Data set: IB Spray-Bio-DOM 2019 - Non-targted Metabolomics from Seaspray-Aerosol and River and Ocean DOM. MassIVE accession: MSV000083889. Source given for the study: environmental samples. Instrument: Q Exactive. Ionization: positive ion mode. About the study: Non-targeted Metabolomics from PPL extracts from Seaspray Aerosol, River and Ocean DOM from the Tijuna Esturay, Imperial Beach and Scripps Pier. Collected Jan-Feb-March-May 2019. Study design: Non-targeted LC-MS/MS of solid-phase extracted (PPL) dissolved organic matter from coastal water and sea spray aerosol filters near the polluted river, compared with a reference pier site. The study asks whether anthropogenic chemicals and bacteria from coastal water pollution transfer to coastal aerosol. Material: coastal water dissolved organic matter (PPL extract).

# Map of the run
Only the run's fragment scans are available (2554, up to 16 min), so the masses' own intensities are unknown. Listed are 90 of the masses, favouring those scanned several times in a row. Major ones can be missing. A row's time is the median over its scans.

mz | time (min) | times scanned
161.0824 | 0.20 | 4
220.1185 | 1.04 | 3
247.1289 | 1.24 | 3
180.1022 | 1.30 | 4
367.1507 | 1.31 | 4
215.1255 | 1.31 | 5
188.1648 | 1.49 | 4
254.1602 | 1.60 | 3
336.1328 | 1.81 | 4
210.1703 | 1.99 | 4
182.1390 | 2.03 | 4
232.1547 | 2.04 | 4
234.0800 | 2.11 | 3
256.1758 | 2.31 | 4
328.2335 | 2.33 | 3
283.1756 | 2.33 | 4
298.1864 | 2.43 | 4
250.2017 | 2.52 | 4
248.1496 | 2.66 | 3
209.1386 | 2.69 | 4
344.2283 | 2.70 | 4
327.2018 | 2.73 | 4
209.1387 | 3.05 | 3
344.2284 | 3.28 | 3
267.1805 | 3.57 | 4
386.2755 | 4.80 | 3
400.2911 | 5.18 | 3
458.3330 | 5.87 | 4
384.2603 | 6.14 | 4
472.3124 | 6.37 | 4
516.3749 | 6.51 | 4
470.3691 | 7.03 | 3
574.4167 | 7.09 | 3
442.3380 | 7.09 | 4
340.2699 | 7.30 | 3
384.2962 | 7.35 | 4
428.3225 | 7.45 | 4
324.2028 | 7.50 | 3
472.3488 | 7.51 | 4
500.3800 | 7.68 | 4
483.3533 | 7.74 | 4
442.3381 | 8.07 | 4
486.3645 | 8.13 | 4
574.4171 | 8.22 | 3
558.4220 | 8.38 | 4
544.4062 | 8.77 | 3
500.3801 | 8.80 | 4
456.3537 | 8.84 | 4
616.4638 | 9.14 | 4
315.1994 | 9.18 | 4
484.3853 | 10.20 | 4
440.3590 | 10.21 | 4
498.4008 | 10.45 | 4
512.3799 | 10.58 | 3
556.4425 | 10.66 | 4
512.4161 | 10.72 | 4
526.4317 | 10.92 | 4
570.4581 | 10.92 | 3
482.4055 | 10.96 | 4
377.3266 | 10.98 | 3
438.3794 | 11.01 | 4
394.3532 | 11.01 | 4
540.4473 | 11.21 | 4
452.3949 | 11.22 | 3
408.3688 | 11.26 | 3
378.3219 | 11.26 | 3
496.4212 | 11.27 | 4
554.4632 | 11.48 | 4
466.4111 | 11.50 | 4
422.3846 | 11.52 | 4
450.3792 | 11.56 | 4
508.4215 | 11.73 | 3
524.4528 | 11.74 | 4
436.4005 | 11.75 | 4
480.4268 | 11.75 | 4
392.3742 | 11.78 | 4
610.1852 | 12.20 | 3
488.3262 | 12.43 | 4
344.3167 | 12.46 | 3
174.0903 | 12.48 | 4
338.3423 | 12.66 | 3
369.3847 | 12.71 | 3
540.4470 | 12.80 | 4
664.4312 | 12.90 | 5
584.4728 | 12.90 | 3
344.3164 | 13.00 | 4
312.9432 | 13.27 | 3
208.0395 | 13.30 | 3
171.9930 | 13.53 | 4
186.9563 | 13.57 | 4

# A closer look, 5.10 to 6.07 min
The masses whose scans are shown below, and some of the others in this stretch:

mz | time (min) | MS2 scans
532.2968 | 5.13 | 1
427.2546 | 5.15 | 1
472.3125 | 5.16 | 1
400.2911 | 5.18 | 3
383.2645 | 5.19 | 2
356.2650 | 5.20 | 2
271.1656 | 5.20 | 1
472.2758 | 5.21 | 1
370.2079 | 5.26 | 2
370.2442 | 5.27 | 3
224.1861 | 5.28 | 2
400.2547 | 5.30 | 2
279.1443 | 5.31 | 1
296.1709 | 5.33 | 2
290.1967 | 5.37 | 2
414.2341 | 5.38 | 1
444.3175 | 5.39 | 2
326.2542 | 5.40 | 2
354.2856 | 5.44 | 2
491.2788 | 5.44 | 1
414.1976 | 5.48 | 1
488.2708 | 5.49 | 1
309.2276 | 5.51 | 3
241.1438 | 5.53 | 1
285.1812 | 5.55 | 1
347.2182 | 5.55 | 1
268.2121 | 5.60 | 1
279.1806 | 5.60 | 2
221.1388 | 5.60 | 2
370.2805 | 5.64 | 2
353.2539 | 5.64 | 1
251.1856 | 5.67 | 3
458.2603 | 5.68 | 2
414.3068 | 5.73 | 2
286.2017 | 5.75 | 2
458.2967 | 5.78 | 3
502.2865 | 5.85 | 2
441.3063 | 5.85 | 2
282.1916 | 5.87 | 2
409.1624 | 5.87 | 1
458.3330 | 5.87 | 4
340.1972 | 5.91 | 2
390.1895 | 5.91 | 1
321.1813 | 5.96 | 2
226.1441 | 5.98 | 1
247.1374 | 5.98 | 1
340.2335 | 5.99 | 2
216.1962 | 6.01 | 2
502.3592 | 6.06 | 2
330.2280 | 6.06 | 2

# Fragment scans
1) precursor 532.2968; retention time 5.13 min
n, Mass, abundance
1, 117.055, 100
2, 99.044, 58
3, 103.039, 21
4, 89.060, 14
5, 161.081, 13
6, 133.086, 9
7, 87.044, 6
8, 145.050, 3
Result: [M+NH4]+ of C22H42O13; a weak lead is O=C(O)CCOCCOCCOCCOCCOCCOCCOCCOCCOCCC(=O)O or something close to it. Estimated probability 0.50. Class: Carboxylic acids and derivatives.
Peaks: 87.044 C4H7O2+; 89.060 C4H9O2+; 99.044 C5H7O2+; 103.039 C4H7O3+; 117.055 C5H9O3+; 161.081 C7H13O4+
Ranked candidates for C22H42O13 [M+NH4]+: O=C(O)CCOCCOCCOCCOCCOCCOCCOCCOCCOCCC(=O)O, p=0.38; O=C(CCOCCC(=O)OCCOCCOCCOCCO)OCCOCCOCCOCCO (in silico), p=0.05; something else, p=0.57

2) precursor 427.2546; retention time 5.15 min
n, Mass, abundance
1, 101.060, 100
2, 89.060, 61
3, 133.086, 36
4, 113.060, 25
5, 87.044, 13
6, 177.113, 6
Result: C19H39O10+; most likely C19H38O10 as [M+H]+. No structure assigned. Estimated probability 0.82.
Peaks: 87.044 C4H7O2+; 89.060 C4H9O2+; 101.060 C5H9O2+; 113.060 C6H9O2+; 177.113 C8H17O4+

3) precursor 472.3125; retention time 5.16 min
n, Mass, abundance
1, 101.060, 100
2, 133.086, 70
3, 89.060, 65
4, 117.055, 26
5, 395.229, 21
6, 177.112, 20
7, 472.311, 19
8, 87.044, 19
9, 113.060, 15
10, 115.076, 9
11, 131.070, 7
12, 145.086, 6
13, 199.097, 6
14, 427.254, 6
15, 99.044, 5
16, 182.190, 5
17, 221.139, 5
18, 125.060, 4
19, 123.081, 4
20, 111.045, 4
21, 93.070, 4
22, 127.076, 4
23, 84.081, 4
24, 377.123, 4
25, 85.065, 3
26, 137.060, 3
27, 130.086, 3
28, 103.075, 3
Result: C21H46NO10+; most likely C21H42O10 as [M+NH4]+. No structure assigned. Estimated probability 0.82.
Peaks: 87.044 C4H7O2+; 89.060 C4H9O2+; 99.044 C5H7O2+; 101.060 C5H9O2+; 113.060 C6H9O2+; 115.076 C6H11O2+; 117.055 C5H9O3+; 125.060 C7H9O2+; 131.070 C6H11O3+; 145.086 C7H13O3+; 177.112 C8H17O4+; 182.190 C12H24N+; 199.097 C10H15O4+; 221.139 C10H21O5+; 395.229 C18H35O9+; 427.254 C19H39O10+ (loss of C2H7N); 472.311 C21H46NO10+ (precursor)
Ranked candidates for C21H42O10 [M+NH4]+: CC(C)(C)OC(=O)CCOCCOCCOCCOCCOCCOCCOCCO, p=0.06; COC(=O)CCOCCOCCOCCOCCOCCOCCOCCOC(C)C, p=0.06; C=CCOCCOCCOCCOCCOCCOCCOCCOCCOCCO, p=0.05; something else, p=0.83

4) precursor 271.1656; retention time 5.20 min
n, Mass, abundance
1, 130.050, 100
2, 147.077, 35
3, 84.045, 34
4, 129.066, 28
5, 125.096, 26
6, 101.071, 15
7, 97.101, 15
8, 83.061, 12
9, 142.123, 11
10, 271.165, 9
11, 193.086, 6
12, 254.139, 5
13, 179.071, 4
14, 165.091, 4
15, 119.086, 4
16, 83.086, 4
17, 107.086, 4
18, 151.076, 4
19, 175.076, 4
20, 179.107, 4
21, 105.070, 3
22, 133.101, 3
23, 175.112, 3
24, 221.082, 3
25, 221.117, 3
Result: C13H23N2O4+; most likely C13H22N2O4 as [M+H]+. No structure assigned. Estimated probability 0.90.
Peaks: 83.061 C4H7N2+; 84.045 C4H6NO+; 97.101 C7H13+; 101.071 C4H9N2O+; 119.086 C9H11+; 125.096 C8H13O+; 129.066 C5H9N2O2+; 130.050 C5H8NO3+; 142.123 C8H16NO+; 147.077 C5H11N2O3+; 165.091 C10H13O2+; 179.071 C10H11O3+; 193.086 C11H13O3+; 254.139 C13H20NO4+ (loss of NH3); 271.165 C13H23N2O4+ (precursor)

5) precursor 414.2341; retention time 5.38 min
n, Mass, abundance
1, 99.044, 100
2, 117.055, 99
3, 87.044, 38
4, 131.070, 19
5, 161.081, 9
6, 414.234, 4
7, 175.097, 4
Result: C17H36NO10+; most likely C17H32O10 as [M+NH4]+. No structure assigned. Estimated probability 0.98. Class: Carboxylic acids and derivatives.
Peaks: 87.044 C4H7O2+; 99.044 C5H7O2+; 117.055 C5H9O3+; 131.070 C6H11O3+; 161.081 C7H13O4+; 175.097 C8H15O4+; 414.234 C17H36NO10+ (precursor)
Ranked candidates for C17H32O10 [M+NH4]+: COC(=O)CCOCCOCCOCCOCCOCCOCCC(=O)O, p=0.22; COC(=O)CCOCCOCCOCCOCCOCCOCC(=O)OC, p=0.10; something else, p=0.68

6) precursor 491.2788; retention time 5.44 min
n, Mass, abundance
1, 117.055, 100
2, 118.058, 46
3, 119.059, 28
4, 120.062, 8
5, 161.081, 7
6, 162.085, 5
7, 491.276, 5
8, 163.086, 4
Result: Small ions: 161.081 C7H13O4+, 117.055 C5H9O3+. Formula: undetermined. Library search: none.

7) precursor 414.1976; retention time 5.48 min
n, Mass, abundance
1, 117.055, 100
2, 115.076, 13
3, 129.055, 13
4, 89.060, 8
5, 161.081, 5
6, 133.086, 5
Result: C16H32NO11+; most likely C16H28O11 as [M+NH4]+. No structure assigned. Estimated probability 0.81.
Peaks: 89.060 C4H9O2+; 115.076 C6H11O2+; 117.055 C5H9O3+; 129.055 C6H9O3+; 161.081 C7H13O4+

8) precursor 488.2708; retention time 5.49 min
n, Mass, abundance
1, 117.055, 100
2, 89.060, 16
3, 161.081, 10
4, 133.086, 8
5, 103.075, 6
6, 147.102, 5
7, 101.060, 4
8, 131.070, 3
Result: C20H42NO12+; most likely C20H38O12 as [M+NH4]+. No structure assigned. Estimated probability 0.98.
Peaks: 89.060 C4H9O2+; 103.075 C5H11O2+; 117.055 C5H9O3+; 147.102 C7H15O3+; 161.081 C7H13O4+

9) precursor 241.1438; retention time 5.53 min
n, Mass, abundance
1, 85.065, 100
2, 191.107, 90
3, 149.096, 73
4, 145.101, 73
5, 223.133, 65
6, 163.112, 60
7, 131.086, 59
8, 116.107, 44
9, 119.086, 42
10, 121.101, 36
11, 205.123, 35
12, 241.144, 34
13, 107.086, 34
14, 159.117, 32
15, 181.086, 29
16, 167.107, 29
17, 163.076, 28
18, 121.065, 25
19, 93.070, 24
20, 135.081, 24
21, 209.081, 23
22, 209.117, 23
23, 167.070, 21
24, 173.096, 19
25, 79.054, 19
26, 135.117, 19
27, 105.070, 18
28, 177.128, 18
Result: C13H21O4+; most likely C13H20O4 as [M+H]+. No structure assigned. Estimated probability 0.86.
Peaks: 79.054 C6H7+; 85.065 C5H9O+; 93.070 C7H9+; 105.070 C8H9+; 107.086 C8H11+; 119.086 C9H11+; 121.065 C8H9O+; 121.101 C9H13+; 131.086 C10H11+; 135.081 C9H11O+; 135.117 C10H15+; 145.101 C11H13+; 149.096 C10H13O+ (loss of C3H8O3); 159.117 C12H15+; 163.076 C10H11O2+; 163.112 C11H15O+ (loss of C2H6O3); 167.070 C9H11O3+ (loss of C4H10O); 167.107 C10H15O2+ (loss of C3H6O2); 173.096 C12H13O+; 177.128 C12H17O+ (loss of CH2O2 + H2O); 181.086 C10H13O3+ (loss of C3H8O); 191.107 C12H15O2+; 205.123 C13H17O2+ (loss of 2 H2O); 209.117 C12H17O3+ (loss of CH4O); 223.133 C13H19O3+ (loss of H2O); 241.144 C13H21O4+ (precursor)

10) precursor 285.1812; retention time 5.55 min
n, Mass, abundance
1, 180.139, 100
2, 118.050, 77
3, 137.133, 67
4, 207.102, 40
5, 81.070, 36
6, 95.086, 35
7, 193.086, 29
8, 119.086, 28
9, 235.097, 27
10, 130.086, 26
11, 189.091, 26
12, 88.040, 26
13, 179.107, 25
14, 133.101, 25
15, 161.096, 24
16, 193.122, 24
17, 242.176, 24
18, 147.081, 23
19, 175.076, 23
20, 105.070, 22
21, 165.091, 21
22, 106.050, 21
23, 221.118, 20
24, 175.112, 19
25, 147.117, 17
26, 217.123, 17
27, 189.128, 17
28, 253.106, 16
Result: Ion formula probably C14H25N2O4+. The call may need more than this one scan. Estimated probability 0.72.
Peaks: 81.070 C6H9+; 88.040 C3H6NO2+; 95.086 C7H11+; 105.070 C8H9+; 106.050 C3H8NO3+; 118.050 C4H8NO3+; 119.086 C9H11+; 130.086 C6H12NO2+; 137.133 C10H17+; 147.081 C10H11O+; 147.117 C11H15+; 161.096 C11H13O+; 165.091 C10H13O2+; 175.076 C11H11O2+; 175.112 C12H15O+; 179.107 C11H15O2+; 180.139 C11H18NO+; 189.091 C12H13O2+; 189.128 C13H17O+; 193.086 C11H13O3+; 193.122 C12H17O2+ (loss of C2H8N2O2); 207.102 C12H15O3+; 221.118 C13H17O3+; 242.176 C13H24NO3+ (loss of HNCO)

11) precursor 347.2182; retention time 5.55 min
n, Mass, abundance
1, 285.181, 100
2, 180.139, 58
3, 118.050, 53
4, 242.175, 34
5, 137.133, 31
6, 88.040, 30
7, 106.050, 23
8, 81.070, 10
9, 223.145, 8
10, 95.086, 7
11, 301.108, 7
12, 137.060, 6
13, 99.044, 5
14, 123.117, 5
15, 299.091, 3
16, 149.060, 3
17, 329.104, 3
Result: [M+H]+ of C16H30N2O6; best candidate, uncertain: CC1(C)CC(NC(=O)OCCO)CC(C)(CNC(=O)OCCO)C1. Estimated probability 0.62.
Peaks: 81.070 C6H9+; 88.040 C3H6NO2+; 95.086 C7H11+; 99.044 C5H7O2+; 106.050 C3H8NO3+; 118.050 C4H8NO3+; 123.117 C9H15+; 137.060 C8H9O2+; 137.133 C10H17+; 180.139 C11H18NO+; 242.175 C13H24NO3+; 285.181 C14H25N2O4+ (loss of C2H6O2)
Ranked candidates for C16H30N2O6 [M+H]+: CC1(C)CC(NC(=O)OCCO)CC(C)(CNC(=O)OCCO)C1, p=0.62; something else, p=0.38

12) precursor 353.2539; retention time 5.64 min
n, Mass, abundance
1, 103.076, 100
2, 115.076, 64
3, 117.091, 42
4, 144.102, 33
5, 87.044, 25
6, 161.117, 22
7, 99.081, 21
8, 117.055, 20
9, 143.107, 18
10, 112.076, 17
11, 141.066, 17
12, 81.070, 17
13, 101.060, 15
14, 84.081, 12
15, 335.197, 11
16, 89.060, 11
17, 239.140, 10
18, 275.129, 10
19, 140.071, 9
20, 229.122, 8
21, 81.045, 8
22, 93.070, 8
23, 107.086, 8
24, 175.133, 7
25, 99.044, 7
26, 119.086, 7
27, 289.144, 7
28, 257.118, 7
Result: Small ions: 161.117 C8H17O3+, 144.102 C7H14NO2+, 143.107 C8H15O2+, 141.066 C6H9N2O2+, 140.071 C7H10NO2+, 119.086 C9H11+, 117.091 C6H13O2+, 117.055 C5H9O3+, 115.076 C6H11O2+, 112.076 C6H10NO+, 107.086 C8H11+, 103.076 C5H11O2+, 101.060 C5H9O2+, 99.081 C6H11O+, 99.044 C5H7O2+, 93.070 C7H9+, 89.060 C4H9O2+, 87.044 C4H7O2+, 84.081 C5H10N+, 81.070 C6H9+, 81.045 C4H5N2+. Formula: undetermined. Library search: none.

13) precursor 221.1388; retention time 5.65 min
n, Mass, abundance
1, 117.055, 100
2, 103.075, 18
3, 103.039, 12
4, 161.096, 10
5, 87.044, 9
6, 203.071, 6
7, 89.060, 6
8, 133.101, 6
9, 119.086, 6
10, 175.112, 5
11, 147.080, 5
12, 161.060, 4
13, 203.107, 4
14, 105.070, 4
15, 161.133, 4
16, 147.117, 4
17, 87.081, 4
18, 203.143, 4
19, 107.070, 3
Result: C10H21O5+; most likely C10H20O5 as [M+H]+. No structure assigned. Estimated probability 0.84.
Peaks: 87.044 C4H7O2+; 89.060 C4H9O2+; 103.039 C4H7O3+; 103.075 C5H11O2+; 105.070 C8H9+; 117.055 C5H9O3+; 119.086 C9H11+

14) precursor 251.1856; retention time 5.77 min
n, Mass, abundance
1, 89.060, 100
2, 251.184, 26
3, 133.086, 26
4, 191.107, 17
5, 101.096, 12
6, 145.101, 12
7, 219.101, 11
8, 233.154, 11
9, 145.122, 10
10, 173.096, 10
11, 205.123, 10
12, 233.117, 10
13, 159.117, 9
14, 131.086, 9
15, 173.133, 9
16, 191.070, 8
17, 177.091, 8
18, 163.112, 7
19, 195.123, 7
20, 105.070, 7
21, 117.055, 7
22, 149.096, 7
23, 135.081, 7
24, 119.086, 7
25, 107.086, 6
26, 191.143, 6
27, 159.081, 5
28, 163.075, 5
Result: [M+H]+ of C12H26O5; a weak lead is Tetraethyleneglycol monobutyl ether, CCCCOCCOCCOCCOCCO or something close to it. Estimated probability 0.56. Class: Organooxygen compounds.
Peaks: 89.060 C4H9O2+; 101.096 C6H13O+; 105.070 C8H9+; 107.086 C8H11+; 117.055 C5H9O3+; 119.086 C9H11+; 131.086 C10H11+; 135.081 C9H11O+; 145.122 C8H17O2+; 149.096 C10H13O+; 163.112 C11H15O+; 195.123 C8H19O5+ (loss of C4H8); 251.184 C12H27O5+ (precursor)
Ranked candidates for C12H26O5 [M+H]+: Tetraethyleneglycol monobutyl ether, CCCCOCCOCCOCCOCCO, p=0.33; something else, p=0.67

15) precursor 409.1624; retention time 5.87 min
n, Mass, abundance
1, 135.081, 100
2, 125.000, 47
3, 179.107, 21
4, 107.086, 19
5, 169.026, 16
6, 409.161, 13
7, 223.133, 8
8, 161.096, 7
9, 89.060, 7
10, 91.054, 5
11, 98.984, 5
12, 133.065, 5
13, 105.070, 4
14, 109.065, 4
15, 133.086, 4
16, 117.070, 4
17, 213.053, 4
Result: [M+H]+ of C17H29O9P; a weak lead is Cc1ccc(OCCOCCOCCOCCOCCOP(=O)(O)O)cc1 or something close to it. Estimated probability 0.52. Class: Phenol ethers.
Peaks: 89.060 C4H9O2+; 91.054 C7H7+; 98.984 H4O4P+; 105.070 C8H9+; 107.086 C8H11+; 125.000 C2H6O4P+; 133.065 C9H9O+; 135.081 C9H11O+; 161.096 C11H13O+; 169.026 C4H10O5P+; 179.107 C11H15O2+; 223.133 C13H19O3+; 409.161 C17H30O9P+ (precursor)
Ranked candidates for C17H29O9P [M+H]+: Cc1ccc(OCCOCCOCCOCCOCCOP(=O)(O)O)cc1, p=0.16; something else, p=0.84

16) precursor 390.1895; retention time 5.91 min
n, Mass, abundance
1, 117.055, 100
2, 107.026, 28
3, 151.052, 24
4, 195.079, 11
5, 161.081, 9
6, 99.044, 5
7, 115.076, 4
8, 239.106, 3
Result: [M+NH4]+ of C15H29ClO8; best candidate, uncertain: COC(=O)COCCOCCOCCOCCOCCOCCCl. Estimated probability 0.62.
Peaks: 99.044 C5H7O2+; 107.026 C4H8ClO+; 117.055 C5H9O3+; 151.052 C6H12ClO2+; 161.081 C7H13O4+; 195.079 C8H16ClO3+
Ranked candidates for C15H29ClO8 [M+NH4]+: COC(=O)COCCOCCOCCOCCOCCOCCCl, p=0.62; O=C(O)CCOCCOCCOCCOCCOCCOCCCl, p=0.06; something else, p=0.32

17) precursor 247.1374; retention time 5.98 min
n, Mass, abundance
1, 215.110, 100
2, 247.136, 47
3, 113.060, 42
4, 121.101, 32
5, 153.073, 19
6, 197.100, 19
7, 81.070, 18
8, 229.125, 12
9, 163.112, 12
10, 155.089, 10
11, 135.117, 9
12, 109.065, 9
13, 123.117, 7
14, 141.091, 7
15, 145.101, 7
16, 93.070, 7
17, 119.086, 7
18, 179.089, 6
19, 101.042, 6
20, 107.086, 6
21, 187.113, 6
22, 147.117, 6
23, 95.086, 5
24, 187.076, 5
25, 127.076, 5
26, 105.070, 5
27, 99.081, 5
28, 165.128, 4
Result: C12H23O3S+; most likely C12H22O3S as [M+H]+. No structure assigned. Estimated probability 0.70.
Peaks: 81.070 C6H9+; 93.070 C7H9+; 95.086 C7H11+; 99.081 C6H11O+; 101.042 C5H9S+; 105.070 C8H9+; 107.086 C8H11+; 109.065 C7H9O+; 113.060 C6H9O2+; 119.086 C9H11+; 121.101 C9H13+; 123.117 C9H15+; 127.076 C7H11O2+; 135.117 C10H15+; 141.091 C8H13O2+; 145.101 C11H13+; 147.117 C11H15+; 153.073 C9H13S+; 155.089 C9H15S+ (loss of C3H8O3); 163.112 C11H15O+; 165.128 C11H17O+; 179.089 C11H15S+; 197.100 C11H17OS+; 215.110 C11H19O2S+ (loss of CH4O); 229.125 C12H21O2S+ (loss of H2O); 247.136 C12H23O3S+ (precursor)

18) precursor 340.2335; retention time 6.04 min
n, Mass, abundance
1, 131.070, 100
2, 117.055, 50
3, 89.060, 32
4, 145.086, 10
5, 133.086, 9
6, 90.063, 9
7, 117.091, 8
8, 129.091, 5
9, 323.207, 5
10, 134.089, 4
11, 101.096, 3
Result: C15H34NO7+; most likely C15H30O7 as [M+NH4]+. No structure assigned. Estimated probability 0.94.
Peaks: 89.060 C4H9O2+; 117.055 C5H9O3+; 117.091 C6H13O2+; 129.091 C7H13O2+; 131.070 C6H11O3+; 145.086 C7H13O3+; 323.207 C15H31O7+ (loss of NH3)

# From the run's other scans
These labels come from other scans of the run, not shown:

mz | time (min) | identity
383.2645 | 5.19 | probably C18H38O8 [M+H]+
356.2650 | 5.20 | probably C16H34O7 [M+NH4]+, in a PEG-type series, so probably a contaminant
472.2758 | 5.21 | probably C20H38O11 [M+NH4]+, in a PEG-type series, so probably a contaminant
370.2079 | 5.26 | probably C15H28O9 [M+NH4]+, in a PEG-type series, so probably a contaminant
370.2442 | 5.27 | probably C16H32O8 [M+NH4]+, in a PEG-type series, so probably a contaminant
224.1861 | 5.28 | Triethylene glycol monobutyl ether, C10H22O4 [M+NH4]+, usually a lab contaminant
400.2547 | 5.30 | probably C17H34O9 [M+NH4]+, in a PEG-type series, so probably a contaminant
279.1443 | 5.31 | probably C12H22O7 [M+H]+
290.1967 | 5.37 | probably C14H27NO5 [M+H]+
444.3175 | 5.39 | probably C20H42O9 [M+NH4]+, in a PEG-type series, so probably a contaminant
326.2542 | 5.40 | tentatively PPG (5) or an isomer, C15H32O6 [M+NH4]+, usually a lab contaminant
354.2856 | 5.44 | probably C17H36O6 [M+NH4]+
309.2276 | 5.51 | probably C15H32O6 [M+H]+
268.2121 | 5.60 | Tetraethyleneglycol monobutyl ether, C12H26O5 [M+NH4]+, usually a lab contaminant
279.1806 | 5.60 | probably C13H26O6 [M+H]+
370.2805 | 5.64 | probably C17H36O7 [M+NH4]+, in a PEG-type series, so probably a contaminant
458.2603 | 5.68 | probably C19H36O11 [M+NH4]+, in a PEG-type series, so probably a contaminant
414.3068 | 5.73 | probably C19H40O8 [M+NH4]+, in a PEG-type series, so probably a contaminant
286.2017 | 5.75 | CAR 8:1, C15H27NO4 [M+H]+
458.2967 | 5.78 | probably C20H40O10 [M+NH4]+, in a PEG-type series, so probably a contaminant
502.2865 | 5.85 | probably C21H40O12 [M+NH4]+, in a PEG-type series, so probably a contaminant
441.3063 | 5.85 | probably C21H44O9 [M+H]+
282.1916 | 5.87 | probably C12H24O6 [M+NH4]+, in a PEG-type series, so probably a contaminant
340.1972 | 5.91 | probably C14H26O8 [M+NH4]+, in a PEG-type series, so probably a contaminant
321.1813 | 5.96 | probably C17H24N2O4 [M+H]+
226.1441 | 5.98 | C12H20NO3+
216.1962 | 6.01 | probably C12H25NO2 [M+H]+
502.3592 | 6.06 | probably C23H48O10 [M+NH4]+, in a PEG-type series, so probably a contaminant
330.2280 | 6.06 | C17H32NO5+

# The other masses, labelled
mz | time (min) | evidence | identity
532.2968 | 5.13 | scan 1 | tentatively O=C(O)CCOCCOCCOCCOCCOCCOCCOCCOCCOCCC(=O)O or an isomer, C22H42O13 [M+NH4]+, usually a lab contaminant
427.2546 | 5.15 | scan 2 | probably C19H38O10 [M+H]+
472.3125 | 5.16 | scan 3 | probably C21H42O10 [M+NH4]+
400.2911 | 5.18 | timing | probably [M+NH4]+ of the molecule that gives 383.2645 (C18H38O8)
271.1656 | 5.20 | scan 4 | probably C13H22N2O4 [M+H]+
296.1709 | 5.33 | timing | probably [M+NH4]+ of the molecule that gives 279.1443 (C12H22O7)
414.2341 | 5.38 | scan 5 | probably C17H32O10 [M+NH4]+, in a PEG-type series, so probably a contaminant
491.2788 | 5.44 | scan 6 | no label
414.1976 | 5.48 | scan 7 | probably C16H28O11 [M+NH4]+
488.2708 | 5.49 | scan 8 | probably C20H38O12 [M+NH4]+
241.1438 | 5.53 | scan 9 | probably C13H20O4 [M+H]+
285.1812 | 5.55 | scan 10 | tentatively C14H25N2O4+
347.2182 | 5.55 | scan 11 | tentatively CC1(C)CC(NC(=O)OCCO)CC(C)(CNC(=O)OCCO)C1, C16H30N2O6 [M+H]+, usually a lab contaminant
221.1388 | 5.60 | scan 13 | probably C10H20O5 [M+H]+
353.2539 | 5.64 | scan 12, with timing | probably [M+H]+ of the molecule that gives 370.2805 (C17H36O7), in a PEG-type series, so probably a contaminant
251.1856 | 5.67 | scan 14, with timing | probably [M+H]+ of the molecule that gives 268.2121 (Tetraethyleneglycol monobutyl ether), usually a lab contaminant
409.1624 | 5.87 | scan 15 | tentatively Cc1ccc(OCCOCCOCCOCCOCCOP(=O)(O)O)cc1 or an isomer, C17H29O9P [M+H]+, usually a lab contaminant
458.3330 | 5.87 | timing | probably [M+NH4]+ of the molecule that gives 441.3063 (C21H44O9)
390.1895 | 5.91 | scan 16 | tentatively COC(=O)COCCOCCOCCOCCOCCOCCCl, C15H29ClO8 [M+NH4]+, usually a lab contaminant
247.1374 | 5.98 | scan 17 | probably C12H22O3S [M+H]+
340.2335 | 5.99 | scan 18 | probably C15H30O7 [M+NH4]+, in a PEG-type series, so probably a contaminant

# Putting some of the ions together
- At 5.19 min, 2 masses probably come from one molecule, C18H38O8: 383.2645 [M+H]+ and 400.2911 [M+NH4]+.
- At 5.31 min, 2 masses probably come from one molecule, C12H22O7: 279.1443 [M+H]+ and 296.1709 [M+NH4]+.
- At 5.60 min, 2 masses probably come from one molecule, Tetraethyleneglycol monobutyl ether (C12H26O5), usually a lab contaminant: 268.2121 [M+NH4]+ and 251.1856 [M+H]+.
- At 5.64 min, 2 masses probably come from one molecule, C17H36O7, in a PEG-type series, so probably a contaminant: 370.2805 [M+NH4]+ and 353.2539 [M+H]+.
- At 5.85 min, 2 masses probably come from one molecule, C21H44O9: 441.3063 [M+H]+ and 458.3330 [M+NH4]+.